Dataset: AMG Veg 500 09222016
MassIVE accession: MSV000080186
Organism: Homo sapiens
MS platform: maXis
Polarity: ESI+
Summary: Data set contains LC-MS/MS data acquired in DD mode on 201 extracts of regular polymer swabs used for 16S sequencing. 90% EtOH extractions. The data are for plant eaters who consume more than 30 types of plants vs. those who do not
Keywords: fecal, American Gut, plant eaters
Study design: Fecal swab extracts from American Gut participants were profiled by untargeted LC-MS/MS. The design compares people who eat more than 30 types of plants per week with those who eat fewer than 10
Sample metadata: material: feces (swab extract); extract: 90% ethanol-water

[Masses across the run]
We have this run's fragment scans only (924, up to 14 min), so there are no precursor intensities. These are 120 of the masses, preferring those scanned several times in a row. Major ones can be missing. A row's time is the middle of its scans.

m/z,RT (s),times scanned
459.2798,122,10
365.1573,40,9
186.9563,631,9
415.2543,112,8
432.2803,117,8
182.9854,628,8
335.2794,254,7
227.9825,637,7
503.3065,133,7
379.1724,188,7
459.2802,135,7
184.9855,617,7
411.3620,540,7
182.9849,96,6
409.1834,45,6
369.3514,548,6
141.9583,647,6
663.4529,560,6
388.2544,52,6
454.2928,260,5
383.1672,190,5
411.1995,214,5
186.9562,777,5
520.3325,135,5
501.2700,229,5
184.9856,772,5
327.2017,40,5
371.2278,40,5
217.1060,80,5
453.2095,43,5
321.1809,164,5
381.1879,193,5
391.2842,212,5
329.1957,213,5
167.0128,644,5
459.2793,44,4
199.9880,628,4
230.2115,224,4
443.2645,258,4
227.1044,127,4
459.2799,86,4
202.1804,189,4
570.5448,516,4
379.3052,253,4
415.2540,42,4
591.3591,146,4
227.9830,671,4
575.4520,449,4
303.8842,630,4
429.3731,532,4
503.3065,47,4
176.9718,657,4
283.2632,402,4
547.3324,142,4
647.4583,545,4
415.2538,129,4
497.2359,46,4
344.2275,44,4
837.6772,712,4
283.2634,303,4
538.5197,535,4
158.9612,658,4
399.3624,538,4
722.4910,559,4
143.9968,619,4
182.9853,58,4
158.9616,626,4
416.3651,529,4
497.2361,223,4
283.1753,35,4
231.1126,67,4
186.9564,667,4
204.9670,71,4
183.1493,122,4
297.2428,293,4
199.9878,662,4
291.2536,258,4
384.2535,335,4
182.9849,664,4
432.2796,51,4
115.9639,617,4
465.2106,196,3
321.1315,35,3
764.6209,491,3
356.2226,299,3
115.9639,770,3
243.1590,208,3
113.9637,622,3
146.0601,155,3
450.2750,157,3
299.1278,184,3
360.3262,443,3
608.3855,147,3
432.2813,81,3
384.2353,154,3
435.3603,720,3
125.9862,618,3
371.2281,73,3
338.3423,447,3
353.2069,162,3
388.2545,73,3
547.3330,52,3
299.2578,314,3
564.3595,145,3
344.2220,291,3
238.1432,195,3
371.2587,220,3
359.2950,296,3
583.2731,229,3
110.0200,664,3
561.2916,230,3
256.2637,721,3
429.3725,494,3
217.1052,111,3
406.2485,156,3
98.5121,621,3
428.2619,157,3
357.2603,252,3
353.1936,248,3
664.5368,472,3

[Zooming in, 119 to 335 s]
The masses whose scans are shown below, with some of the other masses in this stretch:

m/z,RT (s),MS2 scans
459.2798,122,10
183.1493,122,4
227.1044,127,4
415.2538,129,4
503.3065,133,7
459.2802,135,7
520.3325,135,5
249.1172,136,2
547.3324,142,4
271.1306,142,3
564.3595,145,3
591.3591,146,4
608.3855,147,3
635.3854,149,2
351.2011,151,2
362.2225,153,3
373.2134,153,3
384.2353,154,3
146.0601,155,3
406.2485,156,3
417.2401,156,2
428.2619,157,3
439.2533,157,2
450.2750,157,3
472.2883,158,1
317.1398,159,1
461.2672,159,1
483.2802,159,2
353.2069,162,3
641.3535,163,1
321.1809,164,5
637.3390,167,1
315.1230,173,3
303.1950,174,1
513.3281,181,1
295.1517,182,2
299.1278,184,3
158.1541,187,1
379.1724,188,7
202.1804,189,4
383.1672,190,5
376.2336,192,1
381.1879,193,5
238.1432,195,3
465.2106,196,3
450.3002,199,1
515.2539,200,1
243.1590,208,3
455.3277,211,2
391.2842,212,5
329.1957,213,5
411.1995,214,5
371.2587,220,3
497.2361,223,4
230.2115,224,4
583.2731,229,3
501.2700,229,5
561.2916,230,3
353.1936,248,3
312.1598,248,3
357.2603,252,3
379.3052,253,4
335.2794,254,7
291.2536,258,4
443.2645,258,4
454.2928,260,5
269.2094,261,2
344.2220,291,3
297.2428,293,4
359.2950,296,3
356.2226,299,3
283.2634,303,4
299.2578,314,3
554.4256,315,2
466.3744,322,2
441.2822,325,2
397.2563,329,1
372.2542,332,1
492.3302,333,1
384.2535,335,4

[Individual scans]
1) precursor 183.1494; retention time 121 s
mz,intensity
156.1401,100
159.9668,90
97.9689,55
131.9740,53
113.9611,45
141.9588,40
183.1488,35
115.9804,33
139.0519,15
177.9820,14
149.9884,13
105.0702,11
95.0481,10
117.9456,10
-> Reads as inorganic or metal-containing ion. This scan alone may not settle the call.

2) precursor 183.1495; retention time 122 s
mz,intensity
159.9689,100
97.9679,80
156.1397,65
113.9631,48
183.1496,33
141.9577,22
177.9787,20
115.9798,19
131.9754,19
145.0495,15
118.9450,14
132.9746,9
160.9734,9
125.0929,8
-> Reads as inorganic or metal-containing ion. This scan alone may not settle the call.

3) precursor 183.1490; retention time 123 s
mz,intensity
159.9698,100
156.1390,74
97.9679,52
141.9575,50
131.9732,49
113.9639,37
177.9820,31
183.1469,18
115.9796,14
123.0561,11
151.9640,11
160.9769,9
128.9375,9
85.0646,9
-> Ion C10H19N2O+, likely [M+H]+ of C10H18N2O; structure open. Some main peaks are unassigned, so the spectrum may be mixed.

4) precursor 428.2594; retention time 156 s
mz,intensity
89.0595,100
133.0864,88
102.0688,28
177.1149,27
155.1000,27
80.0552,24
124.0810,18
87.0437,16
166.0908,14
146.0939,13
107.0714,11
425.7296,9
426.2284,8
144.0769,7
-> Fragments with one fitting formula: 133.0864 C6H13O3+, 89.0595 C4H9O2+, 87.0437 C4H7O2+.

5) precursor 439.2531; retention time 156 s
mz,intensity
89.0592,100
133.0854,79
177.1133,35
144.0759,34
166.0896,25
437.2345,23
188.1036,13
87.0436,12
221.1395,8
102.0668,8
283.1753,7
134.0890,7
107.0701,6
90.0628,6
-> Fragments with one fitting formula: 144.0759 C5H10N3O2+, 107.0701 C4H11O3+, 89.0592 C4H9O2+, 87.0436 C4H7O2+.

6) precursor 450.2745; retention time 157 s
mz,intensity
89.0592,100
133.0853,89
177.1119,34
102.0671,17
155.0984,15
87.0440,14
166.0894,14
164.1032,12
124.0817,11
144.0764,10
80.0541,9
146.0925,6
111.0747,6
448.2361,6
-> Fragments with one fitting formula: 89.0592 C4H9O2+, 87.0440 C4H7O2+.

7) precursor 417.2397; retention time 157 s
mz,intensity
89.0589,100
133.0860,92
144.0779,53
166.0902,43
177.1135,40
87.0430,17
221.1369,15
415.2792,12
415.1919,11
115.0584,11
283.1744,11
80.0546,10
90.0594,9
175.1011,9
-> Fragments with one fitting formula: 133.0860 C6H13O3+, 89.0589 C4H9O2+, 87.0430 C4H7O2+.

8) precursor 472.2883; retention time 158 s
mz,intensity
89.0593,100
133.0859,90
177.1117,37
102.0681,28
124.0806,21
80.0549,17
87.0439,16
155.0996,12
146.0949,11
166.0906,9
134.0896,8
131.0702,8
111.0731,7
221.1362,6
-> Fragments with one fitting formula: 133.0859 C6H13O3+, 131.0702 C6H11O3+, 89.0593 C4H9O2+, 87.0439 C4H7O2+.

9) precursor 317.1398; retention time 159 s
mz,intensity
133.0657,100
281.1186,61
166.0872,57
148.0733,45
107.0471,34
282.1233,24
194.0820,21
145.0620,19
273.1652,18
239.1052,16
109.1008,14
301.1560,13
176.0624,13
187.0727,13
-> Tentative composition C18H21O5+. This scan alone may not settle the call.

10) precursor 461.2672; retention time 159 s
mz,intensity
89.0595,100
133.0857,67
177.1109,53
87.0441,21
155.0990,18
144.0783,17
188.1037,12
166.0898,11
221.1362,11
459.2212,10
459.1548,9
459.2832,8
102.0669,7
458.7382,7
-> Fragments with one fitting formula: 89.0595 C4H9O2+, 87.0441 C4H7O2+.

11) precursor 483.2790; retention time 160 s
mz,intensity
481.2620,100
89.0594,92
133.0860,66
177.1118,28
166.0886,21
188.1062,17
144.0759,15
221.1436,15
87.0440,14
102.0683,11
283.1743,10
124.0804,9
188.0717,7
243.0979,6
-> Fragments with one fitting formula: 144.0759 C5H10N3O2+, 133.0860 C6H13O3+, 89.0594 C4H9O2+, 87.0440 C4H7O2+.

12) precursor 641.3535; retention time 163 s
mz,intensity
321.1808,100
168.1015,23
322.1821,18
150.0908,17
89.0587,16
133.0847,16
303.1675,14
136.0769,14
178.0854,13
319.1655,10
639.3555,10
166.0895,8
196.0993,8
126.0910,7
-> Ion C34H49N4O8+, likely [2M+H]+ of C17H24N2O4; structure open. Another ion of the same compound would help confirm this.
Peak formulas, by exact mass:
126.0910 C7H12NO+
150.0908 C9H12NO+
168.1015 C9H14NO2+
178.0854 C10H12NO2+
319.1655 C17H23N2O4+
321.1808 C17H25N2O4+

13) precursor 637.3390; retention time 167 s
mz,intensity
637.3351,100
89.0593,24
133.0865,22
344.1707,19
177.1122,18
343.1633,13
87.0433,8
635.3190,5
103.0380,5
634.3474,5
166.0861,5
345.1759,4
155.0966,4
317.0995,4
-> Fragments with one fitting formula: 133.0865 C6H13O3+, 103.0380 C4H7O3+, 89.0593 C4H9O2+, 87.0433 C4H7O2+.

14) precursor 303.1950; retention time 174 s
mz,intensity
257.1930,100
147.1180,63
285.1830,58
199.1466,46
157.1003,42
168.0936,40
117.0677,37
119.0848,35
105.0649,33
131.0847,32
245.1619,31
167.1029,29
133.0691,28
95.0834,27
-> Losses from the precursor: H2O to 285.1830. Fragments with one fitting formula: 157.1003 C12H13+, 131.0847 C10H11+, 119.0848 C9H11+.

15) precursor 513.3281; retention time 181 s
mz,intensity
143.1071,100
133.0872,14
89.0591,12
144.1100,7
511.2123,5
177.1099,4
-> Tentative composition C24H49O11+. Another ion of the same compound would help confirm this.
Peak formulas, by exact mass:
89.0591 C4H9O2+
143.1071 C8H15O2+

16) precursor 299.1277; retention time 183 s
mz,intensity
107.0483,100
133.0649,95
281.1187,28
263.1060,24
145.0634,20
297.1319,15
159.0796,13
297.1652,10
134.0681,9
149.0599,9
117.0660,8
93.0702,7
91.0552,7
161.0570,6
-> Likely Enterolactone, O=C1OCC(Cc2cccc(O)c2)C1Cc1cccc(O)c1 (C18H18O4, [M+H]+). Class: Furanoid lignans.
Peak formulas, by exact mass:
93.0702 C7H9+
107.0483 C7H7O+
133.0649 C9H9O+
149.0599 C9H9O2+
159.0796 C11H11O+
263.1060 C18H15O2+
Chance of each structure for C18H18O4 [M+H]+:
Enterolactone, O=C1OCC(Cc2cccc(O)c2)C1Cc1cccc(O)c1 0.87
none of these 0.13

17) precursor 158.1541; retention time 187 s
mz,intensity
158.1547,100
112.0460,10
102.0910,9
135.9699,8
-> Ion C9H20NO+, likely [M+H]+ of C9H19NO; structure open.

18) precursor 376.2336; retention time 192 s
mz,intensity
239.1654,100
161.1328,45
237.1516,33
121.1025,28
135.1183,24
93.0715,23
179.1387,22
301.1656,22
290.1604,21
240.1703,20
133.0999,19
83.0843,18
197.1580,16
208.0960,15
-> Ion formula C18H34NO7+; adduct and structure open. This scan alone may not settle the call.

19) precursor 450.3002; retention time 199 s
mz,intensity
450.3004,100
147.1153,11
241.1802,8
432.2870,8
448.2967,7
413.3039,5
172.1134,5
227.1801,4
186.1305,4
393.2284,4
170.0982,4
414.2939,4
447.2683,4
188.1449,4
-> Unassigned.

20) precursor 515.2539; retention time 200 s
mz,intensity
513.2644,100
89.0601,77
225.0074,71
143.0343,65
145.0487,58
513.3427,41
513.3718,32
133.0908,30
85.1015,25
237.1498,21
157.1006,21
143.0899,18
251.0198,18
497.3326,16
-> Fragments with one fitting formula: 157.1006 C12H13+, 89.0601 C4H9O2+, 85.1015 C6H13+.

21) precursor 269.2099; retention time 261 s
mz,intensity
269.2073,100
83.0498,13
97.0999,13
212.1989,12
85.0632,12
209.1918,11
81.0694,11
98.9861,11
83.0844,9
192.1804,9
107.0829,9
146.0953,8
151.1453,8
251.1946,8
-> Tentative composition C14H30NaO3+. Another ion of the same compound would help confirm this.

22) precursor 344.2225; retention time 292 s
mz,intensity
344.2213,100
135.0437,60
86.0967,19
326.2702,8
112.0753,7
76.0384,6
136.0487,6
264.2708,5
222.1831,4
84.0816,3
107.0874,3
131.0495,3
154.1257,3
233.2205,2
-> Ion C21H30NO3+, likely [M+H]+ of C21H29NO3; structure open. This scan alone may not settle the call.
Peak formulas, by exact mass:
76.0384 C2H6NO2+
84.0816 C5H10N+
86.0967 C5H12N+
112.0753 C6H10NO+
131.0495 C9H7O+
135.0437 C8H7O2+
344.2213 C21H30NO3+ (precursor)
Chance of each structure for C21H29NO3 [M+H]+:
Piperolein B, O=C(CCCCCCC=Cc1ccc2c(c1)OCO2)N1CCCCC1 0.29
O=C(CCCCCCCC=Cc1ccc2c(c1)OCO2)N1CCCC1 0.03
none of these 0.68

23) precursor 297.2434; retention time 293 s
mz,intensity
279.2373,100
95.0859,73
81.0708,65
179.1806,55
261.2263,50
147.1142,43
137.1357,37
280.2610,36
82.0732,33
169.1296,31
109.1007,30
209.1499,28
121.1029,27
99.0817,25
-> Ion formula C18H33O3+; adduct and structure open. Some main peaks are unassigned, so the spectrum may be mixed.

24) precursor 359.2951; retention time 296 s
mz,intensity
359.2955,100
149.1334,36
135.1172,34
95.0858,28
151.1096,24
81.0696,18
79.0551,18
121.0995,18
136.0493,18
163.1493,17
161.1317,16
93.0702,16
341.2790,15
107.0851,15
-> Ion formula C24H39O2+; adduct and structure open.

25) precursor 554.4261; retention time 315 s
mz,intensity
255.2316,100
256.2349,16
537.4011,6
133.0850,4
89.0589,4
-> [M+NH4]+ of C28H56O9; probably CCCCCCCCCCCCCC(=O)OCCOCCOCCOCCOCCOCCOCCO or a near isomer. Class: Fatty Acyls.
Peak formulas, by exact mass:
255.2316 C16H31O2+
537.4011 C28H57O9+

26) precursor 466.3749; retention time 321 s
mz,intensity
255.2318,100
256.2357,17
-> Tentatively CCCCCCCCCCCCCC(=O)OCCOCCOCCOCCOCCO or a related isomer (C24H48O7, [M+NH4]+). Class: Fatty Acyls.
Peak formulas, by exact mass:
255.2318 C16H31O2+

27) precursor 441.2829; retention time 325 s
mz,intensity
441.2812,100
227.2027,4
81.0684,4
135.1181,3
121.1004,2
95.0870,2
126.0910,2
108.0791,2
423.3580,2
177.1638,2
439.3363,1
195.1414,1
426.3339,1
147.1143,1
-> Fragments with one fitting formula: 121.1004 C9H13+.

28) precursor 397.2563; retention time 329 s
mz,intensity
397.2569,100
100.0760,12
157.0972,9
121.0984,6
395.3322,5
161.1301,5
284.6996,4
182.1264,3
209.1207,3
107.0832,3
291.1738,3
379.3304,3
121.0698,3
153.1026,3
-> Fragments with one fitting formula: 153.1026 C8H13N2O+, 100.0760 C5H10NO+.

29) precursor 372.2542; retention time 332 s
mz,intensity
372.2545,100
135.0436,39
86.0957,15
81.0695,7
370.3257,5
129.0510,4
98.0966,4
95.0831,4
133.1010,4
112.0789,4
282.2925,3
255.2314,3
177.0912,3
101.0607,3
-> Ion C23H34NO3+, likely [M+H]+ of C23H33NO3; structure open. Class: Benzodioxoles.
Peak formulas, by exact mass:
81.0695 C6H9+
86.0957 C5H12N+
98.0966 C6H12N+
133.1010 C10H13+
135.0436 C8H7O2+
177.0912 C11H13O2+
372.2545 C23H34NO3+ (precursor)
Chance of each structure for C23H33NO3 [M+H]+:
11-(1,3-benzodioxol-5-yl)-1-piperidin-1-ylundec-10-en-1-one, O=C(CCCCCCCCC=Cc1ccc2c(c1)OCO2)N1CCCCC1 (in silico) 0.11
CC(C)CNC(=O)C=CCCCCCCCC=Cc1ccc2c(c1)OCO2 0.03
none of these 0.86

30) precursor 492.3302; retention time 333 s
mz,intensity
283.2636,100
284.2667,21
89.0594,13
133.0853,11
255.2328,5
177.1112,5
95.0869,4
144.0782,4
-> Fragments with one fitting formula: 89.0594 C4H9O2+. Tentative formulas, best first: C28H46NO6+ 0.23.

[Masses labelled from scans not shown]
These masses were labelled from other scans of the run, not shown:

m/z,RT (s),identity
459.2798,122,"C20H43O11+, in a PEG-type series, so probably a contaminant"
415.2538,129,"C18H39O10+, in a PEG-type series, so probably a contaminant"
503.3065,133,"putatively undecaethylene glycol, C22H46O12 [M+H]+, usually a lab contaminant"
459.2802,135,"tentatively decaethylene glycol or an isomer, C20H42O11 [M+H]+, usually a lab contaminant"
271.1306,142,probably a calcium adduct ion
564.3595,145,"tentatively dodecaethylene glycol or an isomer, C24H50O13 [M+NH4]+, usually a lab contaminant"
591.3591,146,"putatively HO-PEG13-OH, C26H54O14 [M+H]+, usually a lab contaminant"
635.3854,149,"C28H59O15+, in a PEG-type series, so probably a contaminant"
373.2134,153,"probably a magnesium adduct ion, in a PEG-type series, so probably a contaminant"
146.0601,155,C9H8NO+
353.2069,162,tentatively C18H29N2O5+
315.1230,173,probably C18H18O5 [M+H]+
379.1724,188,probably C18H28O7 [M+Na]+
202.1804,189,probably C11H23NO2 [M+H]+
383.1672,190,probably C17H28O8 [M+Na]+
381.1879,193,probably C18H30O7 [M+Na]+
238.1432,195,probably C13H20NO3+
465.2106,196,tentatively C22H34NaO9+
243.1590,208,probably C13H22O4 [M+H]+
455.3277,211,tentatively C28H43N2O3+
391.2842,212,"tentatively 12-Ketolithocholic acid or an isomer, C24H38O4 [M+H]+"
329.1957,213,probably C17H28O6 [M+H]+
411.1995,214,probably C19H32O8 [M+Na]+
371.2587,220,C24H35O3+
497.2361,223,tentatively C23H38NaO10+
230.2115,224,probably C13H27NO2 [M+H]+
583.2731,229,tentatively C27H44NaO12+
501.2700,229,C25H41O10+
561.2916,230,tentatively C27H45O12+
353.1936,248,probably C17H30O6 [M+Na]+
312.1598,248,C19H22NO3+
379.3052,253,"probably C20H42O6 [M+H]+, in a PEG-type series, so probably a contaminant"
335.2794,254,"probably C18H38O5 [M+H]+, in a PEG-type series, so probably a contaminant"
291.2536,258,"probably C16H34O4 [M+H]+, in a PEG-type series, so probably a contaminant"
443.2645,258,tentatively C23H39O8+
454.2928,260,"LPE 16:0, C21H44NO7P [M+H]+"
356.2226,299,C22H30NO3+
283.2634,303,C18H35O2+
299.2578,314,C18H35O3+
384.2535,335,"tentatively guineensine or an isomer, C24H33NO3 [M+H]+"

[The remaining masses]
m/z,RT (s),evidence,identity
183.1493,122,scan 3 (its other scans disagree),probably C10H18N2O [M+H]+ (the spectrum may be mixed)
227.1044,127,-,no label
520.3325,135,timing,"probably [M+NH4]+ of the molecule that gives 503.3065 (putatively undecaethylene glycol), usually a lab contaminant"
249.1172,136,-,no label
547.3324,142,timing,"probably [M+H]+ of the molecule that gives 564.3595 (tentatively dodecaethylene glycol or an isomer), usually a lab contaminant"
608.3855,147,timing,"probably [M+NH4]+ of the molecule that gives 591.3591 (putatively HO-PEG13-OH), usually a lab contaminant"
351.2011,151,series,"probably an ethoxylated polymer, in a series 44.026 Da apart in neutral mass"
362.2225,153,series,"probably an ethoxylated polymer, in a series 44.026 Da apart in neutral mass"
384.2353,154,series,"probably an ethoxylated polymer, in a series 44.026 Da apart in neutral mass"
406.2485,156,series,"probably an ethoxylated polymer, in a series 44.026 Da apart in neutral mass"
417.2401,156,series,"probably an ethoxylated polymer, in a series 44.026 Da apart in neutral mass"
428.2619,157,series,"probably an ethoxylated polymer, in a series 44.026 Da apart in neutral mass"
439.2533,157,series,"probably an ethoxylated polymer, in a series 44.026 Da apart in neutral mass"
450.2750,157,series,"probably an ethoxylated polymer, in a series 44.026 Da apart in neutral mass"
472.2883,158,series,"probably an ethoxylated polymer, in a series 44.026 Da apart in neutral mass"
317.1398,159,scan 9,tentatively C18H21O5+
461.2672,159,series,"probably an ethoxylated polymer, in a series 44.026 Da apart in neutral mass"
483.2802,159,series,"probably an ethoxylated polymer, in a series 44.026 Da apart in neutral mass"
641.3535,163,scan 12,probably C17H24N2O4 [2M+H]+
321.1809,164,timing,probably [M+H]+ of the molecule that gives 641.3535 (C17H24N2O4)
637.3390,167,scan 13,no label
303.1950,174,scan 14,no label
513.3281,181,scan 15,tentatively C24H49O11+
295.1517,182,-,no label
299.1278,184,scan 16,"likely Enterolactone, C18H18O4 [M+H]+"
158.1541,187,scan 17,probably C9H19NO [M+H]+
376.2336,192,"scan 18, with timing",probably [M+NH4]+ of the molecule that gives 381.1879 (C18H30O7)
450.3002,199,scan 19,no label
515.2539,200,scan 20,no label
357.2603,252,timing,"probably [M+Na]+ of the molecule that gives 335.2794 (C18H38O5), in a PEG-type series, so probably a contaminant"
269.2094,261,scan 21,tentatively C14H30NaO3+
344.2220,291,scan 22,probably C21H29NO3 [M+H]+
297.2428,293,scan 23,probably C18H33O3+ (the spectrum may be mixed)
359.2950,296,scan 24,probably C24H39O2+
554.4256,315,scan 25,"likely CCCCCCCCCCCCCC(=O)OCCOCCOCCOCCOCCOCCOCCO or an isomer, C28H56O9 [M+NH4]+, usually a lab contaminant"
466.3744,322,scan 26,"tentatively CCCCCCCCCCCCCC(=O)OCCOCCOCCOCCOCCO or an isomer, C24H48O7 [M+NH4]+, usually a lab contaminant"
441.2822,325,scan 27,no label
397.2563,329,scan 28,no label
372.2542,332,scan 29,probably C23H33NO3 [M+H]+
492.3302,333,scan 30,no label

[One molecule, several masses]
- At 133 s, 2 masses probably come from one molecule, putatively undecaethylene glycol (C22H46O12), usually a lab contaminant: 503.3065 [M+H]+ and 520.3325 [M+NH4]+.
- At 145 s, 2 masses probably come from one molecule, tentatively dodecaethylene glycol or an isomer (C24H50O13), usually a lab contaminant: 564.3595 [M+NH4]+ and 547.3324 [M+H]+.
- At 146 s, 2 masses probably come from one molecule, putatively HO-PEG13-OH (C26H54O14), usually a lab contaminant: 591.3591 [M+H]+ and 608.3855 [M+NH4]+.
- At 163 s, 2 masses probably come from one molecule, C17H24N2O4: 641.3535 [2M+H]+ and 321.1809 [M+H]+.
- At 193 s, 2 masses probably come from one molecule, C18H30O7: 381.1879 [M+Na]+ and 376.2336 [M+NH4]+.
- At 254 s, 2 masses probably come from one molecule, C18H38O5, in a PEG-type series, so probably a contaminant: 335.2794 [M+H]+ and 357.2603 [M+Na]+.